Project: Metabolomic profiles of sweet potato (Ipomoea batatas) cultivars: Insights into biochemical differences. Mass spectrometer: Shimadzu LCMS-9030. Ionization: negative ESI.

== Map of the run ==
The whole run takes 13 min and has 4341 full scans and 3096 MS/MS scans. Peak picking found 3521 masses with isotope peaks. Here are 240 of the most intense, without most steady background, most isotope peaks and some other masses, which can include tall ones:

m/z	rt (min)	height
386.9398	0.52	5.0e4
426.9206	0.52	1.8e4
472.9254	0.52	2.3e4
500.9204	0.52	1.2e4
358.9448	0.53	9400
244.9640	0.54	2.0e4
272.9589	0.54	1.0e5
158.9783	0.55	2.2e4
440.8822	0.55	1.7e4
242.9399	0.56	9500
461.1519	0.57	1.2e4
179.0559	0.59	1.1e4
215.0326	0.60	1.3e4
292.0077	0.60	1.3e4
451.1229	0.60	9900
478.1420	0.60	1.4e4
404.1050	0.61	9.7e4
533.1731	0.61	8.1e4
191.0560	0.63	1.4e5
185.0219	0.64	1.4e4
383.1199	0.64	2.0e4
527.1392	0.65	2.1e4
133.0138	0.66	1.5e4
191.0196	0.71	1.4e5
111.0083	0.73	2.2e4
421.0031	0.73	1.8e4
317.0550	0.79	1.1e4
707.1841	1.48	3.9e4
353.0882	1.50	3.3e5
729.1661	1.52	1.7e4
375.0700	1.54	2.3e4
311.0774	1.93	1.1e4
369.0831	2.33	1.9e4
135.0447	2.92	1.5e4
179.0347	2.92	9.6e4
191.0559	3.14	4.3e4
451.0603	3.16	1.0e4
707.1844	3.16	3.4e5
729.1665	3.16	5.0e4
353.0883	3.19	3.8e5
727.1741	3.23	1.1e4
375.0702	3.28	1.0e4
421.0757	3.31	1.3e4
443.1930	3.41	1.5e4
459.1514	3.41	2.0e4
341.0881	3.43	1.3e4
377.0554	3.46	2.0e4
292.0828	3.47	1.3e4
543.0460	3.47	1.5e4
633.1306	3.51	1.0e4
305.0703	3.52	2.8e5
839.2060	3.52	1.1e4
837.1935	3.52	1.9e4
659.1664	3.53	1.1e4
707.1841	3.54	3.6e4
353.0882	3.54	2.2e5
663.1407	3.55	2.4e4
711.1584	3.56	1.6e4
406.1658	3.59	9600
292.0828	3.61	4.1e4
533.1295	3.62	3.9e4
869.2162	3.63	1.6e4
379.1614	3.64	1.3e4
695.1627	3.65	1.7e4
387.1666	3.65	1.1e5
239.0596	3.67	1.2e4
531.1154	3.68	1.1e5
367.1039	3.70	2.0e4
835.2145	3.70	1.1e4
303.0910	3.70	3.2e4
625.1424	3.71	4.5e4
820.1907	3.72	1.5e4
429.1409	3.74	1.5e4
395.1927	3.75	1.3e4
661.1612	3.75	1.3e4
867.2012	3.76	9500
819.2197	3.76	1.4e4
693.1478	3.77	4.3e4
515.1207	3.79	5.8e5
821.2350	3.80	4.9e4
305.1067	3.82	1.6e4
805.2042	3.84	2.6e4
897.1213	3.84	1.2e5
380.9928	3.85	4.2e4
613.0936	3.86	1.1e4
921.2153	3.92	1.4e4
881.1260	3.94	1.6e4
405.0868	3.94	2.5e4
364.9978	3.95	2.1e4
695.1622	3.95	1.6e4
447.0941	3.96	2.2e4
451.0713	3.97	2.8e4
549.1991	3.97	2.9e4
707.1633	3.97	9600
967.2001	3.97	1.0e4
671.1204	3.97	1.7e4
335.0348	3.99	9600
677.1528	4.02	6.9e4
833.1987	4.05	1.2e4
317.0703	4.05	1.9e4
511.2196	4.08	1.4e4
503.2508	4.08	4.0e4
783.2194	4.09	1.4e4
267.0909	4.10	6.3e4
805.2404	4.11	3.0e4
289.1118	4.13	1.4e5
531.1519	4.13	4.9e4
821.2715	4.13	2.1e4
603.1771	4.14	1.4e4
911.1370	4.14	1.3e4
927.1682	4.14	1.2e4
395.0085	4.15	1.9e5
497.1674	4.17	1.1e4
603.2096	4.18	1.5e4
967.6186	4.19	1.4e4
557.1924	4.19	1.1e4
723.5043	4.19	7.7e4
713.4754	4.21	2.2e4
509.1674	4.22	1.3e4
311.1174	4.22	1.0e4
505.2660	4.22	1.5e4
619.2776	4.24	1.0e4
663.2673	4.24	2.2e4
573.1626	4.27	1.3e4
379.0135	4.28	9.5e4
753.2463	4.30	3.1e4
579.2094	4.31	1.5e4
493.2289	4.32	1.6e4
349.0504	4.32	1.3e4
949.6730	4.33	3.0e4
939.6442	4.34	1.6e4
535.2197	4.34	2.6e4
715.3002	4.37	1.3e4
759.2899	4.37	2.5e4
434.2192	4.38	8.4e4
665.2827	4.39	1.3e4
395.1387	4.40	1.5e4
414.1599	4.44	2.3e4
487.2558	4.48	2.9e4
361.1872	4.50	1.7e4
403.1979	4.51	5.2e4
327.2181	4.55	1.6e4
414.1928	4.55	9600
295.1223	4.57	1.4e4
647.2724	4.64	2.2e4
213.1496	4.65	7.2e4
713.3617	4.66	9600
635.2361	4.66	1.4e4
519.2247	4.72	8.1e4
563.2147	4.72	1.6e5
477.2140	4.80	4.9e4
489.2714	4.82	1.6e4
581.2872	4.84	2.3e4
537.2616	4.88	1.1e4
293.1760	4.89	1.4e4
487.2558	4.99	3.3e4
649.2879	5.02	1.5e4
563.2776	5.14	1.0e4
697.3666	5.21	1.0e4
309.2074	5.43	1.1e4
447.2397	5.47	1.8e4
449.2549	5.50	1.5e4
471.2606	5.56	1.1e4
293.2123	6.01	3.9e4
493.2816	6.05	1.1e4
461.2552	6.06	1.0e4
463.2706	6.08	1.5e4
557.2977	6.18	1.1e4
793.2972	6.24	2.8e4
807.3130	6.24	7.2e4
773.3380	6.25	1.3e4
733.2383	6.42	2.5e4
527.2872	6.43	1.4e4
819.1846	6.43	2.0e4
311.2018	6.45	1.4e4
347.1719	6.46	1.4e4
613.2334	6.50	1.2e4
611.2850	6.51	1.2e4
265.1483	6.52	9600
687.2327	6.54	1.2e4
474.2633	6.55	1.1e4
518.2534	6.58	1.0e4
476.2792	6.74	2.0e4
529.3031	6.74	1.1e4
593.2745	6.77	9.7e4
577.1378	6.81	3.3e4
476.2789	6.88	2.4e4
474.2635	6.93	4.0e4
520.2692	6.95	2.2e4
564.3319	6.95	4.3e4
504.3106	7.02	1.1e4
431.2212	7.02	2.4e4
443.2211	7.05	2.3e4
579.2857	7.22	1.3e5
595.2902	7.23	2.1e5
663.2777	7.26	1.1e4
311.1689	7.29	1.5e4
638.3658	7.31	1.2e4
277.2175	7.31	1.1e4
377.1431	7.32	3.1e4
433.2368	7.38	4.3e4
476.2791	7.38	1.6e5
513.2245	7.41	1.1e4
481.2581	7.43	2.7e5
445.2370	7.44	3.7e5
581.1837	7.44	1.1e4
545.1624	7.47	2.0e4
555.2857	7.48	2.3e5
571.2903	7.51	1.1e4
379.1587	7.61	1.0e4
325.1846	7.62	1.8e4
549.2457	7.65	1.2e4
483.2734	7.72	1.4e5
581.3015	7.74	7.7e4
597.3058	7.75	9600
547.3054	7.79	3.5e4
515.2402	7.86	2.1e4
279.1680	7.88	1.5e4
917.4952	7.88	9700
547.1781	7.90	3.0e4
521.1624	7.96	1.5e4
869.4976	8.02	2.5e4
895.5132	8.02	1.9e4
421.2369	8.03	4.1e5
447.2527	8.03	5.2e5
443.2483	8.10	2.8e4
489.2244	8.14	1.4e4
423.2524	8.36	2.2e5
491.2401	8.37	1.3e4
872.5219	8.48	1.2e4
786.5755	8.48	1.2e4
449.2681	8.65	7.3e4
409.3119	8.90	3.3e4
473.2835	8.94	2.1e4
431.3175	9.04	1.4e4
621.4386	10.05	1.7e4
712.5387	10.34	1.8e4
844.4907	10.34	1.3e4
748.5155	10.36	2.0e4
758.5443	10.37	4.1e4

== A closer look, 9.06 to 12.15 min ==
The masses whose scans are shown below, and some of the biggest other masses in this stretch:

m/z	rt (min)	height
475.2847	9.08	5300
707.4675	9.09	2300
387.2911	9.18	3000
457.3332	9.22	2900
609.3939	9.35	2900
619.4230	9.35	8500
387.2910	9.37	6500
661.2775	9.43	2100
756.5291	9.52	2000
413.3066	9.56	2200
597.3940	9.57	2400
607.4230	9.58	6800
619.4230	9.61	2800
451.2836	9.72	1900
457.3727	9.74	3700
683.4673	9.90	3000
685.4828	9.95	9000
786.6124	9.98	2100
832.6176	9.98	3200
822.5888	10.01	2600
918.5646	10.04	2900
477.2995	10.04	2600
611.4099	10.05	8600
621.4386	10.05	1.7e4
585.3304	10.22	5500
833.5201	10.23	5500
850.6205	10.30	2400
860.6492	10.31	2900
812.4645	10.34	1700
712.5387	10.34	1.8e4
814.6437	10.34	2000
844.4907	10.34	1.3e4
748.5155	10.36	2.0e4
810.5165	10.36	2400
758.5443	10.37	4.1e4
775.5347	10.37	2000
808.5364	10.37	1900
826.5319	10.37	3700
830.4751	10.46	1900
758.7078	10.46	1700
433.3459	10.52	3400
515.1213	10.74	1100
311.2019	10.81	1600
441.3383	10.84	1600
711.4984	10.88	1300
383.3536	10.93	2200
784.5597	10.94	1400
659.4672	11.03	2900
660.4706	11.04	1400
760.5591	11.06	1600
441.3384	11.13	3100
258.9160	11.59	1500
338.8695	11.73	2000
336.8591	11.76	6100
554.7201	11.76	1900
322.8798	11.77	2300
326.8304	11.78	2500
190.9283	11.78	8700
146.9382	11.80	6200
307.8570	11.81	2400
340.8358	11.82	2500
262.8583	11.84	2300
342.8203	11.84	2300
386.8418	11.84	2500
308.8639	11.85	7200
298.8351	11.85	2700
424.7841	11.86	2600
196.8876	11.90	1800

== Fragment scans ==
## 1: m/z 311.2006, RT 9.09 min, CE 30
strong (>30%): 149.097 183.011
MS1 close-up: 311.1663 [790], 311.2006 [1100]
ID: C21H27O2-; most likely C21H28O2 as [M-H]-. No structure assigned. Likely class: Benzene and substituted derivatives.
Ranked candidates for C21H28O2 [M-H]-:
- 2-[(3,5-diethyl-2-hydroxyphenyl)methyl]-4,6-diethylphenol, CCc1cc(CC)c(O)c(Cc2cc(CC)cc(CC)c2O)c1 (0.10)
- Cc1cc(Cc2cc(C)c(C(C)C)cc2O)c(O)cc1C(C)C (0.07)
- 2-tert-butyl-6-[(3-tert-butyl-2-hydroxyphenyl)methyl]phenol, CC(C)(C)c1cccc(Cc2cccc(C(C)(C)C)c2O)c1O (0.06)
- 4-tert-butyl-2-[(5-tert-butyl-2-hydroxyphenyl)methyl]phenol, CC(C)(C)c1ccc(O)c(Cc2cc(C(C)(C)C)ccc2O)c1 (0.06)
- none of these (0.71)
Assigned peaks:
- 149.097 C10H13O- loss of C11H14O

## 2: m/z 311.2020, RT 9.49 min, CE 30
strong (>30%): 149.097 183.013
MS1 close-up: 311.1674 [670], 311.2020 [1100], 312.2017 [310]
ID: C21H27O2-; most likely C21H28O2 as [M-H]-. No structure assigned. Likely class: Benzene and substituted derivatives.
Ranked candidates for C21H28O2 [M-H]-:
- 2-[(3,5-diethyl-2-hydroxyphenyl)methyl]-4,6-diethylphenol, CCc1cc(CC)c(O)c(Cc2cc(CC)cc(CC)c2O)c1 (0.10)
- Cc1cc(Cc2cc(C)c(C(C)C)cc2O)c(O)cc1C(C)C (0.07)
- 2-tert-butyl-6-[(3-tert-butyl-2-hydroxyphenyl)methyl]phenol, CC(C)(C)c1cccc(Cc2cccc(C(C)(C)C)c2O)c1O (0.06)
- 4-tert-butyl-2-[(5-tert-butyl-2-hydroxyphenyl)methyl]phenol, CC(C)(C)c1ccc(O)c(Cc2cc(C(C)(C)C)ccc2O)c1 (0.06)
- none of these (0.71)
Assigned peaks:
- 149.097 C10H13O- loss of C11H14O

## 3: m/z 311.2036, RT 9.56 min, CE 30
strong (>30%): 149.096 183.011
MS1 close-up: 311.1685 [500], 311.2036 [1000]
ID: C21H27O2-; most likely C21H28O2 as [M-H]-. No structure assigned. Likely class: Benzene and substituted derivatives.
Ranked candidates for C21H28O2 [M-H]-:
- 2-[(3,5-diethyl-2-hydroxyphenyl)methyl]-4,6-diethylphenol, CCc1cc(CC)c(O)c(Cc2cc(CC)cc(CC)c2O)c1 (0.10)
- Cc1cc(Cc2cc(C)c(C(C)C)cc2O)c(O)cc1C(C)C (0.07)
- 2-tert-butyl-6-[(3-tert-butyl-2-hydroxyphenyl)methyl]phenol, CC(C)(C)c1cccc(Cc2cccc(C(C)(C)C)c2O)c1O (0.06)
- 4-tert-butyl-2-[(5-tert-butyl-2-hydroxyphenyl)methyl]phenol, CC(C)(C)c1ccc(O)c(Cc2cc(C(C)(C)C)ccc2O)c1 (0.06)
- none of these (0.71)
Assigned peaks:
- 149.096 C10H13O- loss of C11H14O

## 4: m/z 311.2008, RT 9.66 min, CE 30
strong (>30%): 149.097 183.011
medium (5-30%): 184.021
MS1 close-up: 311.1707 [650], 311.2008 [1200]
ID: C21H27O2-; most likely C21H28O2 as [M-H]-. No structure assigned. Likely class: Benzene and substituted derivatives.
Ranked candidates for C21H28O2 [M-H]-:
- 4-tert-butyl-2-[(5-tert-butyl-2-hydroxyphenyl)methyl]phenol, CC(C)(C)c1ccc(O)c(Cc2cc(C(C)(C)C)ccc2O)c1 (0.11)
- Cc1ccc(C(C)C)c(O)c1Cc1c(C)ccc(C(C)C)c1O (0.09)
- 2-tert-butyl-6-[(3-tert-butyl-2-hydroxyphenyl)methyl]phenol, CC(C)(C)c1cccc(Cc2cccc(C(C)(C)C)c2O)c1O (0.05)
- 4-butan-2-yl-2-[(5-butan-2-yl-2-hydroxyphenyl)methyl]phenol, CCC(C)c1ccc(O)c(Cc2cc(C(C)CC)ccc2O)c1 (0.04)
- Cc1cc(Cc2cc(C)c(C(C)C)cc2O)c(O)cc1C(C)C (0.03)
- none of these (0.68)
Assigned peaks:
- 149.097 C10H13O- loss of C11H14O

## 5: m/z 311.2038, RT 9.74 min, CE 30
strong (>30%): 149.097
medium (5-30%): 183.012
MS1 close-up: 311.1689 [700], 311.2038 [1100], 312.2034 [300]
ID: C21H27O2-; most likely C21H28O2 as [M-H]-. No structure assigned.
Ranked candidates for C21H28O2 [M-H]-:
- 2-[(3,5-diethyl-2-hydroxyphenyl)methyl]-4,6-diethylphenol, CCc1cc(CC)c(O)c(Cc2cc(CC)cc(CC)c2O)c1 (0.10)
- Cc1cc(Cc2cc(C)c(C(C)C)cc2O)c(O)cc1C(C)C (0.07)
- 2-tert-butyl-6-[(3-tert-butyl-2-hydroxyphenyl)methyl]phenol, CC(C)(C)c1cccc(Cc2cccc(C(C)(C)C)c2O)c1O (0.06)
- 4-tert-butyl-2-[(5-tert-butyl-2-hydroxyphenyl)methyl]phenol, CC(C)(C)c1ccc(O)c(Cc2cc(C(C)(C)C)ccc2O)c1 (0.06)
- none of these (0.71)
Assigned peaks:
- 149.097 C10H13O- loss of C11H14O

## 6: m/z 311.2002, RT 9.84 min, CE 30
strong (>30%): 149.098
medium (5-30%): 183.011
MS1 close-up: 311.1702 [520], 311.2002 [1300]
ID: C21H27O2-; most likely C21H28O2 as [M-H]-. No structure assigned. Likely class: Benzene and substituted derivatives.
Ranked candidates for C21H28O2 [M-H]-:
- 2-[(3,5-diethyl-2-hydroxyphenyl)methyl]-4,6-diethylphenol, CCc1cc(CC)c(O)c(Cc2cc(CC)cc(CC)c2O)c1 (0.10)
- Cc1cc(Cc2cc(C)c(C(C)C)cc2O)c(O)cc1C(C)C (0.07)
- 2-tert-butyl-6-[(3-tert-butyl-2-hydroxyphenyl)methyl]phenol, CC(C)(C)c1cccc(Cc2cccc(C(C)(C)C)c2O)c1O (0.06)
- 4-tert-butyl-2-[(5-tert-butyl-2-hydroxyphenyl)methyl]phenol, CC(C)(C)c1ccc(O)c(Cc2cc(C(C)(C)C)ccc2O)c1 (0.06)
- none of these (0.71)
Assigned peaks:
- 149.098 C10H13O- loss of C11H14O

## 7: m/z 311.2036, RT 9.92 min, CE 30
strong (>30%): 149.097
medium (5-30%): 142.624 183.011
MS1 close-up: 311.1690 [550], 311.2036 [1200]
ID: C21H27O2-; most likely C21H28O2 as [M-H]-. No structure assigned. Likely class: Benzene and substituted derivatives.
Ranked candidates for C21H28O2 [M-H]-:
- 2-[(3,5-diethyl-2-hydroxyphenyl)methyl]-4,6-diethylphenol, CCc1cc(CC)c(O)c(Cc2cc(CC)cc(CC)c2O)c1 (0.10)
- Cc1cc(Cc2cc(C)c(C(C)C)cc2O)c(O)cc1C(C)C (0.07)
- 2-tert-butyl-6-[(3-tert-butyl-2-hydroxyphenyl)methyl]phenol, CC(C)(C)c1cccc(Cc2cccc(C(C)(C)C)c2O)c1O (0.06)
- 4-tert-butyl-2-[(5-tert-butyl-2-hydroxyphenyl)methyl]phenol, CC(C)(C)c1ccc(O)c(Cc2cc(C(C)(C)C)ccc2O)c1 (0.06)
- none of these (0.71)
Assigned peaks:
- 149.097 C10H13O- loss of C11H14O

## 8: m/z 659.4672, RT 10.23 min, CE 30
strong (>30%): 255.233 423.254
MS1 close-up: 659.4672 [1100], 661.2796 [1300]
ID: Tentatively CCCCCCC=CCCCCCCCC(=O)OC(COC(=O)CCCCCCCCCCCCCCC)COP(=O)(O)OC or a related isomer (C36H69O8P, [M-H]-).
Assigned peaks:
- 255.233 C16H31O2-

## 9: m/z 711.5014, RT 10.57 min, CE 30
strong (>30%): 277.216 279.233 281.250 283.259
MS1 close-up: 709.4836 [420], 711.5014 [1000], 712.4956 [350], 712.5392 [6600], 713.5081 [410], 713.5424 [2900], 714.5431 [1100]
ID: C40H72O8P-; most likely C40H73O8P as [M-H]-. No structure assigned. Likely class: Glycerophospholipids.
Assigned peaks:
- 279.233 C18H31O2-
- 277.216 C18H29O2-

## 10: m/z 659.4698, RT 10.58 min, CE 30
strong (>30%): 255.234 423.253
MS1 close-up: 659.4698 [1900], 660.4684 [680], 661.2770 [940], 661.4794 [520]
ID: Tentatively CCCCCCC=CCCCCCCCC(=O)OC(COC(=O)CCCCCCCCCCCCCCC)COP(=O)(O)OC or a related isomer (C36H69O8P, [M-H]-). Likely class: Glycerophospholipids.
Assigned peaks:
- 423.253 C20H40O7P-
- 255.234 C16H31O2-

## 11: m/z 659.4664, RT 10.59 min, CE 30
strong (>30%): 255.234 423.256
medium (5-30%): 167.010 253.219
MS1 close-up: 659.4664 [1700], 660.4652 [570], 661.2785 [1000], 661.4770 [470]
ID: Ion formula C36H68O8P-; adduct and structure open. A better scan would help confirm this.
Ranked candidates for C36H69O8P [M-H]-:
- CCCCCCCCCCCCCCCC(=O)OCC(COP(=O)(O)O)OC(=O)CCCCCCCC1CC1CCCCCC (0.10)
- CCCCC=CCCCCCCCCCC(=O)OC(COC(=O)CCCCCCCCCCCCCCC)COP(=O)(O)OC (0.06)
- CCCCCC=CCCCCCCCC(=O)OC(COC(=O)CCCCCCCCCCCCCCC)COP(=O)(O)OCC (0.05)
- none of these (0.79)
Assigned peaks:
- 255.234 C16H31O2-

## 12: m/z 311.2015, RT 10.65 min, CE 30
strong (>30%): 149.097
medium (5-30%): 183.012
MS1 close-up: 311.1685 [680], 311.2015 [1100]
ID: C21H27O2-; most likely C21H28O2 as [M-H]-. No structure assigned. Likely class: Benzene and substituted derivatives.
Ranked candidates for C21H28O2 [M-H]-:
- 2-[(3,5-diethyl-2-hydroxyphenyl)methyl]-4,6-diethylphenol, CCc1cc(CC)c(O)c(Cc2cc(CC)cc(CC)c2O)c1 (0.10)
- Cc1cc(Cc2cc(C)c(C(C)C)cc2O)c(O)cc1C(C)C (0.07)
- 2-tert-butyl-6-[(3-tert-butyl-2-hydroxyphenyl)methyl]phenol, CC(C)(C)c1cccc(Cc2cccc(C(C)(C)C)c2O)c1O (0.06)
- 4-tert-butyl-2-[(5-tert-butyl-2-hydroxyphenyl)methyl]phenol, CC(C)(C)c1ccc(O)c(Cc2cc(C(C)(C)C)ccc2O)c1 (0.06)
- none of these (0.71)
Assigned peaks:
- 149.097 C10H13O- loss of C11H14O

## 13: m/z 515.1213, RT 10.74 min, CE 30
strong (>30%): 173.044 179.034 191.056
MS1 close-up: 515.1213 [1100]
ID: C25H23O12-; most likely C25H24O12 as [M-H]-. No structure assigned. A better scan would help confirm this.
Ranked candidates for C25H24O12 [M-H]-:
- Isochlorogenic acid A, O=C(C=Cc1ccc(O)c(O)c1)OC1CC(O)(C(=O)O)CC(OC(=O)C=Cc2ccc(O)c(O)c2)C1O (0.14)
- 3,4-di-O-caffeoylquinic acid, O=C(C=Cc1ccc(O)c(O)c1)OC1CC(O)(C(=O)O)CC(O)C1OC(=O)C=Cc1ccc(O)c(O)c1 (0.12)
- Cynarin, O=C(C=Cc1ccc(O)c(O)c1)OC1CC(OC(=O)C=Cc2ccc(O)c(O)c2)(C(=O)O)CC(O)C1O (0.07)
- O=C(C=Cc1ccc(O)c(O)c1)OC1CCC(OC(=O)C=Cc2ccc(O)c(O)c2)(C(=O)O)C(O)C1O (0.07)
- O=C(C=Cc1ccc(O)c(O)c1)OC1CC(O)(C(=O)O)CC(O)C1OC(=O)C=Cc1cc(O)cc(O)c1 (0.05)
- none of these (0.55)
Assigned peaks:
- 191.056 C7H11O6-
- 179.034 C9H7O4-

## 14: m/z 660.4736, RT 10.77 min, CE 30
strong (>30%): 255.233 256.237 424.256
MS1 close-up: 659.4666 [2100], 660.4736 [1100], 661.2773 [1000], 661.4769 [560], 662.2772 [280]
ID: Ion formula probably C36H68O8P-. What was isolated is the M+1 isotope of that ion.

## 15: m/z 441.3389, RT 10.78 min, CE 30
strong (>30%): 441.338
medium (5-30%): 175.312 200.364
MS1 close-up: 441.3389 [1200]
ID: Ion formula C29H45O3-; adduct and structure open. A better scan would help confirm this.

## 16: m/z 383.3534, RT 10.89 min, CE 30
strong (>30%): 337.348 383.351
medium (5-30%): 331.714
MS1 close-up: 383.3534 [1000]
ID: Ion formula C24H47O3-; adduct and structure open. Likely class: Fatty Acyls. A better scan would help confirm this.
Assigned peaks:
- 383.351 C24H47O3- precursor
- 337.348 C23H45O- loss of CH2O2

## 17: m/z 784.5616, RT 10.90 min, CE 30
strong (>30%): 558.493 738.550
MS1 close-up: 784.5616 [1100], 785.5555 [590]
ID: Likely the lipid HexCer 36:3;O3 (C42H77NO9, [M+HCOO]-).
Assigned peaks:
- 738.550 C42H76NO9- loss of CH2O2

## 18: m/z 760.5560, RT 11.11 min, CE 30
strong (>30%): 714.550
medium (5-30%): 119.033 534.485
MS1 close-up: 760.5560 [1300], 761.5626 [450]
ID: Ion formula C41H78NO11-; adduct and structure open. Likely class: Sphingolipids. A better scan would help confirm this.
Assigned peaks:
- 714.550 C40H76NO9- loss of CH2O2

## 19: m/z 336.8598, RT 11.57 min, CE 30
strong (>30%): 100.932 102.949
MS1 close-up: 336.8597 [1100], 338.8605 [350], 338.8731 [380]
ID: Likely inorganic or metal-containing ion. A better scan would help confirm this.

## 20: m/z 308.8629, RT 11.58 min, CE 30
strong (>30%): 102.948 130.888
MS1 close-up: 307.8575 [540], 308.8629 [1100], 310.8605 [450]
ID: Likely inorganic or metal-containing ion. A better scan would help confirm this.

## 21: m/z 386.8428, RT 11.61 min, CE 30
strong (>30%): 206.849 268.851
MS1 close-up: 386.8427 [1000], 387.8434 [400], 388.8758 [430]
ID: Likely inorganic or metal-containing ion. A better scan would help confirm this.

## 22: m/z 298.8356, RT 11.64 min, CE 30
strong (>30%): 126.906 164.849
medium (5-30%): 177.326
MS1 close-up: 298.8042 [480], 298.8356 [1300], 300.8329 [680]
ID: Likely inorganic or metal-containing ion. A better scan would help confirm this.

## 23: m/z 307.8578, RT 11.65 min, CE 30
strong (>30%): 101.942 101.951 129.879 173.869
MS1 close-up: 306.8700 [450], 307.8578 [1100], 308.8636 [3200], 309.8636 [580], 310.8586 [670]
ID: Likely inorganic or metal-containing ion. A better scan would help confirm this.

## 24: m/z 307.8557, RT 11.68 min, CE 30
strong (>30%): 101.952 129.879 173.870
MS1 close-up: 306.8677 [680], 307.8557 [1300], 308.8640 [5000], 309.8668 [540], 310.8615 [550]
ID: Likely inorganic or metal-containing ion. A better scan would help confirm this.

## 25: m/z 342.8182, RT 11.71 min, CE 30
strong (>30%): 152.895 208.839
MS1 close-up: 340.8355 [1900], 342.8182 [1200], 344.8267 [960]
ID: Likely inorganic or metal-containing ion. A better scan would help confirm this.

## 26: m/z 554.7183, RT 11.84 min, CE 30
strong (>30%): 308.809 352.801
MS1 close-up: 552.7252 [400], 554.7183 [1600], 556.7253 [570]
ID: Likely inorganic or metal-containing ion. A better scan would help confirm this.

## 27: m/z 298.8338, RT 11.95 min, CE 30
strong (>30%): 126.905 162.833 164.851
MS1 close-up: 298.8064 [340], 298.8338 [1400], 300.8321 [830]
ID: Likely inorganic or metal-containing ion.

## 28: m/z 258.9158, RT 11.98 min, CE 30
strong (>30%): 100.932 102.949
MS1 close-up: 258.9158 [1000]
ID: Likely inorganic or metal-containing ion. A better scan would help confirm this.

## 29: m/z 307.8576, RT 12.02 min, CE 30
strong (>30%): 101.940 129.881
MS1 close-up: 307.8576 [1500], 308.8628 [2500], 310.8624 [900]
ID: Likely inorganic or metal-containing ion. A better scan would help confirm this.

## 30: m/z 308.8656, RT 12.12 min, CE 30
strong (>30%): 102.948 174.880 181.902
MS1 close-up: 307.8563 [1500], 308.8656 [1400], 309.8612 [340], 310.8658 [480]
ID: Likely inorganic or metal-containing ion. A better scan would help confirm this.

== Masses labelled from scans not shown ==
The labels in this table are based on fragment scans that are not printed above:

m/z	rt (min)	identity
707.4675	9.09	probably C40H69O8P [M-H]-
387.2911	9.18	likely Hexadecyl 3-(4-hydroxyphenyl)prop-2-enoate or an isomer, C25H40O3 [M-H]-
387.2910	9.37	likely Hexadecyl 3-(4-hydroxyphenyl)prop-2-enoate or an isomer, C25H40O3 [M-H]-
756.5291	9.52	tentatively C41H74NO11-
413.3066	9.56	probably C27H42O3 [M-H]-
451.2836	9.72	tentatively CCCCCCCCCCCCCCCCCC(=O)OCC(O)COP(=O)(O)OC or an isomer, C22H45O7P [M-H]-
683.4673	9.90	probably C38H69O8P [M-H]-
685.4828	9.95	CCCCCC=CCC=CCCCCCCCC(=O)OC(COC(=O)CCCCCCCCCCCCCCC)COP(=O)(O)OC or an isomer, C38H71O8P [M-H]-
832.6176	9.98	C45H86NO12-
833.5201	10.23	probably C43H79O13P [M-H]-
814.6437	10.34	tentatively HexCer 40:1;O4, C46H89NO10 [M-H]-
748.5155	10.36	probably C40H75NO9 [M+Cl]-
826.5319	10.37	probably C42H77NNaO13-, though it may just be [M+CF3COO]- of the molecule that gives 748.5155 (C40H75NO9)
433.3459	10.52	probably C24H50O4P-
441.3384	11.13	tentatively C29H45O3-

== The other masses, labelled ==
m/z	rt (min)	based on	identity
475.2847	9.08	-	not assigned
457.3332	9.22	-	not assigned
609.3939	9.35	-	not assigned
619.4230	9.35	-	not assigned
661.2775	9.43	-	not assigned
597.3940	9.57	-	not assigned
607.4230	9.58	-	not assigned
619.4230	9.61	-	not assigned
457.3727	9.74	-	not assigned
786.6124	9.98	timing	probably [M-H]- of the molecule that gives 832.6176 (C44H85NO10)
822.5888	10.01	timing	probably [M+Cl]- of the molecule that gives 832.6176 (C44H85NO10)
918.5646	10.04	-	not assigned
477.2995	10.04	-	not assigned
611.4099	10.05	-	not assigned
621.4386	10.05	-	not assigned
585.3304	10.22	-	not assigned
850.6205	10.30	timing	probably [M+Cl]- of the molecule that gives 814.6437 (tentatively HexCer 40:1;O4)
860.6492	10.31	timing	probably [M+HCOO]- of the molecule that gives 814.6437 (tentatively HexCer 40:1;O4)
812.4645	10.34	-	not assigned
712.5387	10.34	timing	probably [M-H]- of the molecule that gives 748.5155 (C40H75NO9)
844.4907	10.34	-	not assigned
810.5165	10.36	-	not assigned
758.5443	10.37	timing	probably [M+HCOO]- of the molecule that gives 748.5155 (C40H75NO9)
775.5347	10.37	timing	probably [M+NO3]- of the molecule that gives 748.5155 (C40H75NO9)
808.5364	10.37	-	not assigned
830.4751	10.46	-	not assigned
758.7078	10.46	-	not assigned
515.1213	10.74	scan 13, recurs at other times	probably C25H24O12 [M-H]- (perhaps background, or a peak's tail)
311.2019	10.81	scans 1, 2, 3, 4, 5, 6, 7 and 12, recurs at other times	probably C21H28O2 [M-H]- (perhaps background, or a peak's tail)
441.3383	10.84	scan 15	probably C29H45O3-
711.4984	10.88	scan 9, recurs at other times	probably C40H73O8P [M-H]- (perhaps background, or a peak's tail)
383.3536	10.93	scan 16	probably C24H47O3-
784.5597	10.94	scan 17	likely HexCer 36:3;O3, C42H77NO9 [M+HCOO]-
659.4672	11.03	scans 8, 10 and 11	tentatively CCCCCCC=CCCCCCCCC(=O)OC(COC(=O)CCCCCCCCCCCCCCC)COP(=O)(O)OC or an isomer, C36H69O8P [M-H]-
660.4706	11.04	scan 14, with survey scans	probably an isotope peak of 659.4672
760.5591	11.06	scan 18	probably C41H78NO11-
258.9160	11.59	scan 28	probably an inorganic or metal-containing ion
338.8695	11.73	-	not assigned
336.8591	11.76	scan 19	probably an inorganic or metal-containing ion
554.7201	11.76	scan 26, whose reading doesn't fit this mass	not assigned
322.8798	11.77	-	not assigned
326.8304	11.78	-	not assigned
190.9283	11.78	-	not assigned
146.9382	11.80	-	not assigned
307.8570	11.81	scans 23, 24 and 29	probably an inorganic or metal-containing ion
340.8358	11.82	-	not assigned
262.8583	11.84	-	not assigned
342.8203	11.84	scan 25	probably an inorganic or metal-containing ion
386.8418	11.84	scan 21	probably an inorganic or metal-containing ion
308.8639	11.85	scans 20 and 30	probably an inorganic or metal-containing ion
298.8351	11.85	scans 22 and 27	probably an inorganic or metal-containing ion
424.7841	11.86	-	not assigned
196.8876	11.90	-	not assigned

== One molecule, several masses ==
- At 9.98 min, 3 masses probably come from one molecule, C44H85NO10: 832.6176 [M+HCOO]-, 786.6124 [M-H]- and 822.5888 [M+Cl]-.
- At 10.34 min, 3 masses probably come from one molecule, tentatively HexCer 40:1;O4 (C46H89NO10): 814.6437 [M-H]-, 860.6492 [M+HCOO]- and 850.6205 [M+Cl]-.
- At 10.36 min, 4 masses probably come from one molecule, C40H75NO9: 748.5155 [M+Cl]-, 712.5387 [M-H]-, 758.5443 [M+HCOO]- and 775.5347 [M+NO3]-.